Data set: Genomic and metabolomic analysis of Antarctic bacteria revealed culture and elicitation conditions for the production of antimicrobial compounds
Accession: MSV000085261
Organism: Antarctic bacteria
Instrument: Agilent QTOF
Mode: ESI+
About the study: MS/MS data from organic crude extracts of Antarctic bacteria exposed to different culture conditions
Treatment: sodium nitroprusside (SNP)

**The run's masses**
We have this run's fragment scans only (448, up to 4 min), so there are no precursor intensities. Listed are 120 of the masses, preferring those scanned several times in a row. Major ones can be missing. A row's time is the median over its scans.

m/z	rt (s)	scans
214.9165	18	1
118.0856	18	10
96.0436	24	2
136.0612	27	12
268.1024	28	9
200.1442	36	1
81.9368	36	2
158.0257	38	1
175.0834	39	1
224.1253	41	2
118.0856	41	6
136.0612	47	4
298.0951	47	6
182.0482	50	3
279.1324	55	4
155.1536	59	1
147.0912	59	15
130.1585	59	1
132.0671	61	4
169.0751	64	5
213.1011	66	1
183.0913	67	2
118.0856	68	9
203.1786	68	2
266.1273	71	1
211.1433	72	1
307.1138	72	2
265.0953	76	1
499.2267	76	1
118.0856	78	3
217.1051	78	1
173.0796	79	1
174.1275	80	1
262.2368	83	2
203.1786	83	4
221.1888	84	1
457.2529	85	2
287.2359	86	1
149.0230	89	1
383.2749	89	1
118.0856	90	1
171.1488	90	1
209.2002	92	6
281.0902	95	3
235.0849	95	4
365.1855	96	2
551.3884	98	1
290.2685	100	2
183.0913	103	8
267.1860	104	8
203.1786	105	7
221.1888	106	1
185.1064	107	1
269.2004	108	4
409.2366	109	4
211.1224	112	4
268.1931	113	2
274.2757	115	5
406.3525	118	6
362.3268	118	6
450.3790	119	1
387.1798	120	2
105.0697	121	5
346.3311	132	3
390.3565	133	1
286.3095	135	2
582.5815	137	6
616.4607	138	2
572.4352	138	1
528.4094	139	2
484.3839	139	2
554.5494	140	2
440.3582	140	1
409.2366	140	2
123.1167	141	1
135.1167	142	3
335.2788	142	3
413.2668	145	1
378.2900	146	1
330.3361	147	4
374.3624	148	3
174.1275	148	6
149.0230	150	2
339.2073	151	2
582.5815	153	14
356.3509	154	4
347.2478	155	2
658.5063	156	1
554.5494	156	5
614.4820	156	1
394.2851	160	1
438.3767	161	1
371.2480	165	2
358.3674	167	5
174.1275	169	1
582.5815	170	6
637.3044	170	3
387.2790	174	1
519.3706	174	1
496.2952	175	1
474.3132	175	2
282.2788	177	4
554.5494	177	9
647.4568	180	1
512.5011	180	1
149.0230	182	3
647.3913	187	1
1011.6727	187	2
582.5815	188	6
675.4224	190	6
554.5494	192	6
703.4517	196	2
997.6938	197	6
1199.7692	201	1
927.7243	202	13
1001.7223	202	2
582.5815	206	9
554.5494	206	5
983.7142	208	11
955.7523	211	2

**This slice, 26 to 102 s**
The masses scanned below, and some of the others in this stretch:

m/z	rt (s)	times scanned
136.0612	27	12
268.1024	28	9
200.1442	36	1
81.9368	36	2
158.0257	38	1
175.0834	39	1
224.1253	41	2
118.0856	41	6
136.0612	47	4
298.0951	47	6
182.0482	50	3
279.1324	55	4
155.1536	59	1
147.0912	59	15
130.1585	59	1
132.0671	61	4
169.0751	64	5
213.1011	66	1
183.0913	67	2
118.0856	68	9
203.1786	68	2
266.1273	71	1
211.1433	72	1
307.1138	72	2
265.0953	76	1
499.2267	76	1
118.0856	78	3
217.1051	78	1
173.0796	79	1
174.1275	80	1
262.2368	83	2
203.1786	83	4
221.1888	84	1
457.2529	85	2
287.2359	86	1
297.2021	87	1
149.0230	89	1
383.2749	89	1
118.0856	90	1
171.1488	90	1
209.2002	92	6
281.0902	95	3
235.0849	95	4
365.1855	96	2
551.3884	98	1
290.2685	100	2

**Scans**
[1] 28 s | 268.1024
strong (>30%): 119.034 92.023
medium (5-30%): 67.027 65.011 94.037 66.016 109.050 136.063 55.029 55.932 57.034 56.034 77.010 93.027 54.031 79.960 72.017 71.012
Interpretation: [M+H]+ of C10H13N5O4. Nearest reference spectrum Adenosine, Nc1ncnc2c1ncn2C1OC(CO)C(O)C1O; the fit is partial, so an isomer is as likely. Class: Nucleosides, nucleotides, and analogues / Purine nucleosides.
Fragment ions: 55.029 C2H3N2+ | 67.027 C3H3N2+ | 71.012 C3H3O2+ loss of C7H11N5O2 | 92.023 C4H2N3+ loss of C6H12N2O4

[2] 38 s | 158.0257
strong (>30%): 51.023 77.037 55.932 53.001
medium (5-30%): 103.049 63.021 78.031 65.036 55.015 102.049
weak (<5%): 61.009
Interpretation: The ion is C6H8NO2S+. Confidence 0.99. Likely class: Benzene and substituted derivatives.
Fragment ions: 51.023 C4H3+ loss of C2H5NO2S | 53.001 C3HO+ loss of C3H7NOS | 63.021 C5H3+ loss of CH5NO2S | 77.037 C6H5+ loss of H3NO2S

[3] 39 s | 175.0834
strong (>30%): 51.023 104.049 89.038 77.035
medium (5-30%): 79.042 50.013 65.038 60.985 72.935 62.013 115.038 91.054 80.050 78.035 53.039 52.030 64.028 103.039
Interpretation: Best ion formula, uncertain: C8H12N2NaO+. This ion alone may not settle the call. Confidence 0.66.
Fragment ions: 51.023 C4H3+ loss of C4H9N2NaO | 53.039 C4H5+ loss of C4H7N2NaO | 65.038 C5H5+ loss of C3H7N2NaO | 78.035 C5H4N+ loss of C3H8NNaO | 80.050 C5H6N+ loss of C3H6NNaO | 89.038 C7H5+ | 91.054 C7H7+ loss of CH5N2NaO | 104.049 C7H6N+

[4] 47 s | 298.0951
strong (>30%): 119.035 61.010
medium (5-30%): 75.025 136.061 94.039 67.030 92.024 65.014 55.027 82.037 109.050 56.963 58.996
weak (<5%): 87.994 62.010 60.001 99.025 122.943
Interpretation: Neutral formula C11H15N5O3S ([M+H]+); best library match 5'-methylthioadenosine, SMILES CSCC1OC(n2cnc3c(N)ncnc32)C(O)C1O. Compound class: 5-deoxyribonucleosides.
Fragment ions: 58.996 C2H3S+ | 61.010 C2H5S+ | 65.014 C3HN2+ | 67.030 C3H3N2+ | 75.025 C3H7S+ | 92.024 C4H2N3+ | 94.039 C4H4N3+ | 109.050 C4H5N4+ loss of C7H11NO3S | 119.035 C5H3N4+ loss of C6H13NO3S | 136.061 C5H6N5+ protonated adenine

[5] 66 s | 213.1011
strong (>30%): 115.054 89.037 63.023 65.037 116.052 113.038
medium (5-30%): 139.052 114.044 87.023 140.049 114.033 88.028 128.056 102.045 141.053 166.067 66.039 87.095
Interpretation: Ion C13H13N2O+, likely [M+H]+ of C13H12N2O; structure open. Confidence 0.86.
Fragment ions: 63.023 C5H3+ loss of C8H10N2O | 65.037 C5H5+ loss of C8H8N2O | 89.037 C7H5+ loss of C6H8N2O | 113.038 C9H5+ loss of C4H8N2O | 115.054 C9H7+ loss of C4H6N2O | 139.052 C11H7+ loss of C2H6N2O | 140.049 C10H6N+ loss of C3H7NO

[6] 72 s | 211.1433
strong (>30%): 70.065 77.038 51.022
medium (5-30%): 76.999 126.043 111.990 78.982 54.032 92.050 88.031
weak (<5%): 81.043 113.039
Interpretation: Ion C11H19N2O2+, likely [M+H]+ of C11H18N2O2; structure open. Confidence 0.81.
Fragment ions: 51.022 C4H3+ loss of C7H16N2O2 | 70.065 C4H8N+ loss of C7H11NO2 | 77.038 C6H5+ loss of C5H14N2O2 | 92.050 C6H6N+ loss of C5H13NO2

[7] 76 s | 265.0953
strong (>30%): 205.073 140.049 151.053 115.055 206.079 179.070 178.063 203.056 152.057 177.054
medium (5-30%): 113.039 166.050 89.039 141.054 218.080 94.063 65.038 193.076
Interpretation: Ion C16H13N2O2+, likely [M+H]+ of C16H12N2O2; structure open. A better scan would help confirm this. Confidence 0.86.
Fragment ions: 65.038 C5H5+ | 89.039 C7H5+ loss of C9H8N2O2 | 94.063 C6H8N+ loss of C10H5NO2 | 113.039 C9H5+ loss of C7H8N2O2 | 115.055 C9H7+ loss of C7H6N2O2 | 140.049 C10H6N+ loss of C6H7NO2 | 151.053 C12H7+ loss of C4H6N2O2 | 178.063 C13H8N+ loss of C3H5NO2 | 193.076 C13H9N2+ loss of C3H4O2

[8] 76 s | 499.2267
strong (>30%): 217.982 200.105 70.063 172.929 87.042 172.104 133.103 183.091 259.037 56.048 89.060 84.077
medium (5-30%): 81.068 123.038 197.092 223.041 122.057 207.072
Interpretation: By mass alone: 89.060 C4H9O2+, 87.042 C4H7O2+, 56.048 C3H6N+. Possible markers: 89.060 (polyethylene glycol unit).

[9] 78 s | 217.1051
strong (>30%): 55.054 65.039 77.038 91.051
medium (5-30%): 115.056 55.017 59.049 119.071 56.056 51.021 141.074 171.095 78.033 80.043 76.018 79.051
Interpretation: Losses from the precursor: C6H10O5 to 55.054. By mass alone: 65.039 C5H5+, 59.049 C3H7O+, 55.054 C4H7+, 55.017 C3H3O+.

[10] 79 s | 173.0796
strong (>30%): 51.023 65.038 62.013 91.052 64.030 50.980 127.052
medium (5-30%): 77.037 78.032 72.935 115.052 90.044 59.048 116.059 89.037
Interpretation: Ion C8H13O4+, likely [M+H]+ of C8H12O4; structure open. A better scan would help confirm this. Confidence 0.82.
Fragment ions: 51.023 C4H3+ loss of C4H10O4 | 59.048 C3H7O+ loss of C5H6O3 | 65.038 C5H5+ loss of C3H8O4 | 77.037 C6H5+ | 89.037 C7H5+
Possible structures for C8H12O4 [M+H]+ (probability): 1,4-Cyclohexanedicarboxylic acid, O=C(O)C1CCC(C(=O)O)CC1 0.21 | O=C1CC2C(CC(O)C2CO)O1 0.04 | O=C1CC2C(O)CC(O)C2CO1 0.03 | none of these 0.72

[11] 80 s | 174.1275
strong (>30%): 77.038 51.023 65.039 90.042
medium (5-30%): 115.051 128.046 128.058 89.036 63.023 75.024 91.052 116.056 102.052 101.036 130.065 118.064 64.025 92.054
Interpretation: The ion is C12H16N+. A better scan would help confirm this. Confidence 0.97.
Fragment ions: 51.023 C4H3+ loss of C8H13N | 63.023 C5H3+ loss of C7H13N | 65.039 C5H5+ loss of C7H11N | 77.038 C6H5+ loss of C6H11N | 118.064 C8H8N+ loss of C4H8

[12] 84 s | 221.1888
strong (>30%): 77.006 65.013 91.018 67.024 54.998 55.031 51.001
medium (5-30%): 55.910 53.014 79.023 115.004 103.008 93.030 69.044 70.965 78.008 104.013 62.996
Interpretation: No confident match or formula.

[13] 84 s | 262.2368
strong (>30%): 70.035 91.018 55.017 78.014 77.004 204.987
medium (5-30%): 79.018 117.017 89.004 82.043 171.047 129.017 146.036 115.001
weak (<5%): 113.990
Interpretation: Best ion formula, uncertain: C14H32NO3+. A better scan would help confirm this. Some main peaks are unassigned, so the spectrum may be mixed.

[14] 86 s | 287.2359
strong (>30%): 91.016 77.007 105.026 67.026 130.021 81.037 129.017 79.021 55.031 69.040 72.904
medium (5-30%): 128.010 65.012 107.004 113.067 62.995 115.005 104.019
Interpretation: Best ion formula, uncertain: C20H31O+. Some main peaks are unassigned, so the spectrum may be mixed.

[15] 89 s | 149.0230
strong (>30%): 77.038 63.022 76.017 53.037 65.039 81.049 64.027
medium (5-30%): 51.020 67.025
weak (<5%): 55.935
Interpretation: The ion is C8H5O3+. Confidence 0.96.
Fragment ions: 63.022 C5H3+ loss of C3H2O3 | 65.039 C5H5+ loss of C3O3 | 77.038 C6H5+ loss of C2O3

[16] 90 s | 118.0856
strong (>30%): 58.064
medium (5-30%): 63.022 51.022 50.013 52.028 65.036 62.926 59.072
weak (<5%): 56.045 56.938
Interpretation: The ion is C5H12NO2+. Confidence 0.92.
Fragment ions: 51.022 C4H3+ | 58.064 C3H8N+ loss of C2H4O2

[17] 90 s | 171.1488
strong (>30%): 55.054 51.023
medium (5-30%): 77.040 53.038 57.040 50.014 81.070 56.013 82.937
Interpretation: Best ion formula, uncertain: C9H19N2O+. Confidence 0.70.
Fragment ions: 51.023 C4H3+ | 53.038 C4H5+ loss of C5H14N2O | 55.054 C4H7+ loss of C5H12N2O | 56.013 C2H2NO+ loss of C7H17N | 77.040 C6H5+ | 81.070 C6H9+ loss of C3H10N2O

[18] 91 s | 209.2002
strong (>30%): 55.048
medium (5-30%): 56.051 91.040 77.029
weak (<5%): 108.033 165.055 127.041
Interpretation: Best ion formula, uncertain: C13H25N2+. A better scan would help confirm this. Some main peaks are unassigned, so the spectrum may be mixed.

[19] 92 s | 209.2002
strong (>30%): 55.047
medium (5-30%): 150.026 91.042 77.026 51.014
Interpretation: Best ion formula, uncertain: C13H25N2+. A better scan would help confirm this. Some main peaks are unassigned, so the spectrum may be mixed.

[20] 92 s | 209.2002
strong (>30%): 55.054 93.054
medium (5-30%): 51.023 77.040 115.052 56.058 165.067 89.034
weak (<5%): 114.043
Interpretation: The ion is C13H25N2+. A better scan would help confirm this. Confidence 0.96.
Fragment ions: 51.023 C4H3+ loss of C9H22N2 | 55.054 C4H7+ loss of C9H18N2 | 77.040 C6H5+
Possible structures for C13H24N2 [M+H]+ (probability): N,N'-dicyclohexylmethanimidamide, C(=NC1CCCCC1)NC1CCCCC1 0.13 | none of these 0.87

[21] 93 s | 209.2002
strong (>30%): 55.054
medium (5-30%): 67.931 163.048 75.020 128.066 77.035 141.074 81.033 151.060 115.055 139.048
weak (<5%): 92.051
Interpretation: The ion is C13H25N2+. A better scan would help confirm this. Confidence 0.97.
Fragment ions: 55.054 C4H7+ loss of C9H18N2

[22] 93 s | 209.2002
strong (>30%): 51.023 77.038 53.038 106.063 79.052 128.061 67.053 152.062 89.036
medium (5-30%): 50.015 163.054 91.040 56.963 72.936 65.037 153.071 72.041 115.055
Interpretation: The ion is C13H25N2+. A better scan would help confirm this. Some main peaks are unassigned, so the spectrum may be mixed.

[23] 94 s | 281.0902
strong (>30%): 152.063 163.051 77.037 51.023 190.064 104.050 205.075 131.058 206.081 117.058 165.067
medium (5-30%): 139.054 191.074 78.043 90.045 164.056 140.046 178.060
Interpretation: Ion C16H13N2O3+, likely [M+H]+ of C16H12N2O3; structure open. Confidence 0.97.
Fragment ions: 51.023 C4H3+ | 77.037 C6H5+ | 104.050 C7H6N+ loss of C9H7NO3 | 139.054 C11H7+ loss of C5H6N2O3 | 163.051 C8H7N2O2+ loss of C8H6O | 190.064 C14H8N+ loss of C2H5NO3 | 205.075 C14H9N2+ loss of C2H4O3

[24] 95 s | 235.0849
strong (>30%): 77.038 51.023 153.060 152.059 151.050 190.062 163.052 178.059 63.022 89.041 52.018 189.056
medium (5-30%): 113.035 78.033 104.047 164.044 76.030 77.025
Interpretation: The ion is C15H11N2O+. A better scan would help confirm this. Some main peaks are unassigned, so the spectrum may be mixed.

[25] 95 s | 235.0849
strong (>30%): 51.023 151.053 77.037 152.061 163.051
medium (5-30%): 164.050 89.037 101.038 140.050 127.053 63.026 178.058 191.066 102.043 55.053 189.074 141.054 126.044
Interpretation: [M+H]+ of C15H10N2O, probably 3-phenyl-1H-[1]benzofuro[3,2-c]pyrazole, c1ccc(-c2n[nH]c3c2oc2ccccc23)cc1. Confidence 0.70.
Fragment ions: 51.023 C4H3+ loss of C11H8N2O | 77.037 C6H5+ phenyl | 89.037 C7H5+ loss of C8H6N2O | 101.038 C8H5+ loss of C7H6N2O | 127.053 C10H7+ loss of C5H4N2O | 140.050 C10H6N+ loss of C5H5NO | 151.053 C12H7+ loss of C3H4N2O
Possible structures for C15H10N2O [M+H]+ (probability): 3-phenyl-1H-[1]benzofuro[3,2-c]pyrazole, c1ccc(-c2n[nH]c3c2oc2ccccc23)cc1 0.70 | none of these 0.30

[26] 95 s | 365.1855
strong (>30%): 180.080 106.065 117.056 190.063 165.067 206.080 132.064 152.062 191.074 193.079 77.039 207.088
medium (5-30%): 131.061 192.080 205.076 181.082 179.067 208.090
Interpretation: Ion C22H25N2O3+, likely [M+H]+ of C22H24N2O3; structure open. Confidence 0.90.
Fragment ions: 77.039 C6H5+ | 106.065 C7H8N+ | 117.056 C5H9O3+ | 131.061 C8H7N2+ | 132.064 C5H10NO3+ | 180.080 C13H10N+ loss of C9H15NO3 | 190.063 C14H8N+ loss of C8H17NO3 | 192.080 C14H10N+ loss of C8H15NO3 | 205.076 C14H9N2+ loss of C8H16O3 | 206.080 C11H12NO3+ loss of C11H13N

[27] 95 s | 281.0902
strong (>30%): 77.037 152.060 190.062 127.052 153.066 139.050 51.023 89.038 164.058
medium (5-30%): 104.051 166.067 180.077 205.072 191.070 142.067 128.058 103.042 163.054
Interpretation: Ion C16H13N2O3+, likely [M+H]+ of C16H12N2O3; structure open. A better scan would help confirm this. Confidence 0.78.
Fragment ions: 51.023 C4H3+ | 77.037 C6H5+ | 89.038 C7H5+ loss of C9H8N2O3 | 104.051 C7H6N+ loss of C9H7NO3 | 127.052 C10H7+ loss of C6H6N2O3 | 139.050 C6H7N2O2+ loss of C10H6O | 163.054 C13H7+ loss of C3H6N2O3

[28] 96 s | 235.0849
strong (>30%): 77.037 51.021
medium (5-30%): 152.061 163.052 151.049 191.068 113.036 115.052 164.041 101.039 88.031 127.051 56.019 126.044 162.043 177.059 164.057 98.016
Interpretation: Best ion formula, uncertain: C15H11N2O+.

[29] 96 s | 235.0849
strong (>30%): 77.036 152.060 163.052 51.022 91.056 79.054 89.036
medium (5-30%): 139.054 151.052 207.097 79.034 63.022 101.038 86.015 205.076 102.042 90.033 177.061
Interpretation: The ion is C15H11N2O+. A better scan would help confirm this.

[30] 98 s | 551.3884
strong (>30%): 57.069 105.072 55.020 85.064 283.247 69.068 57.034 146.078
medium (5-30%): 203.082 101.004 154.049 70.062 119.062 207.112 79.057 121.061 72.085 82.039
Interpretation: By mass alone: 57.069 C4H9+, 57.034 C3H5O+.

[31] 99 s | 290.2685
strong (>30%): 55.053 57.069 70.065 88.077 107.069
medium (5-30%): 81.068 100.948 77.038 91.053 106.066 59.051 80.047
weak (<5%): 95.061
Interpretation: Ion C16H36NO3+, likely [M+H]+ of C16H35NO3; structure open. A better scan would help confirm this. Confidence 0.75.
Fragment ions: 55.053 C4H7+ | 57.069 C4H9+ | 70.065 C4H8N+ | 77.038 C6H5+ | 88.077 C4H10NO+ | 91.053 C7H7+ | 107.069 C4H11O3+ loss of C12H25N
Possible structures for C16H35NO3 [M+H]+ (probability): 2-[decyl-[2-(2-hydroxyethoxy)ethyl]amino]ethanol, CCCCCCCCCCN(CCO)CCOCCO 0.19 | 2-[2-decoxyethyl(2-hydroxyethyl)amino]ethanol, CCCCCCCCCCOCCN(CCO)CCO 0.10 | none of these 0.71

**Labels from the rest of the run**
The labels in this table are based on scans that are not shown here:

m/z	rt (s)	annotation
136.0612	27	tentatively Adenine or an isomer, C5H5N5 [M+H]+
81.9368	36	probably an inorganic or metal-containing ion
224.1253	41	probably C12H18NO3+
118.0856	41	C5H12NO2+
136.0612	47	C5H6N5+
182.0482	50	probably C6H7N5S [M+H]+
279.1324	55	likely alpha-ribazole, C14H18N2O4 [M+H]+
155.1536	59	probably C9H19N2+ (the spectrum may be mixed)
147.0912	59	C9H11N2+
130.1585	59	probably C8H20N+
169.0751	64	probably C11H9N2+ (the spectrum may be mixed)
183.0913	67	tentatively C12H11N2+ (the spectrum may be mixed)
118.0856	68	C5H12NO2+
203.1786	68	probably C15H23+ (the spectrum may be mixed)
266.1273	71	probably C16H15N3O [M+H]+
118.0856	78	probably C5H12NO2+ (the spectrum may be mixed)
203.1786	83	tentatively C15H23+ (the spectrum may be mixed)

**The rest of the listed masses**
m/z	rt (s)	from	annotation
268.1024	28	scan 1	tentatively Adenosine or an isomer, C10H13N5O4 [M+H]+
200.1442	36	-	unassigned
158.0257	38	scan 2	C6H8NO2S+
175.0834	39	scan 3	tentatively C8H12N2NaO+
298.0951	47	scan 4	putatively 5'-methylthioadenosine, C11H15N5O3S [M+H]+
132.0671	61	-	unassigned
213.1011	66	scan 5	probably C13H12N2O [M+H]+
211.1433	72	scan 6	probably C11H18N2O2 [M+H]+
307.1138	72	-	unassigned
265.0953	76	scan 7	probably C16H12N2O2 [M+H]+
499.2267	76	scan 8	unassigned
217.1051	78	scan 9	unassigned
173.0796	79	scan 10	probably C8H12O4 [M+H]+
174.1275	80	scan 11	probably C12H16N+
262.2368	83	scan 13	tentatively C14H32NO3+ (the spectrum may be mixed)
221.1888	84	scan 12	unassigned
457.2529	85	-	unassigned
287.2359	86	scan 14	tentatively C20H31O+ (the spectrum may be mixed)
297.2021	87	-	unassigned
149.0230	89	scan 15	C8H5O3+
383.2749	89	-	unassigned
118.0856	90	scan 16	C5H12NO2+
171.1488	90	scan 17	tentatively C9H19N2O+
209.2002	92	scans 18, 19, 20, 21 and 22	tentatively C13H25N2+ (the spectrum may be mixed)
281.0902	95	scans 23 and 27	probably C16H12N2O3 [M+H]+
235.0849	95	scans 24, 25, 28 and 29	likely 3-phenyl-1H-[1]benzofuro[3,2-c]pyrazole, C15H10N2O [M+H]+
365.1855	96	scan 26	probably C22H24N2O3 [M+H]+
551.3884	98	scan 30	unassigned
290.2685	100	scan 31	probably C16H35NO3 [M+H]+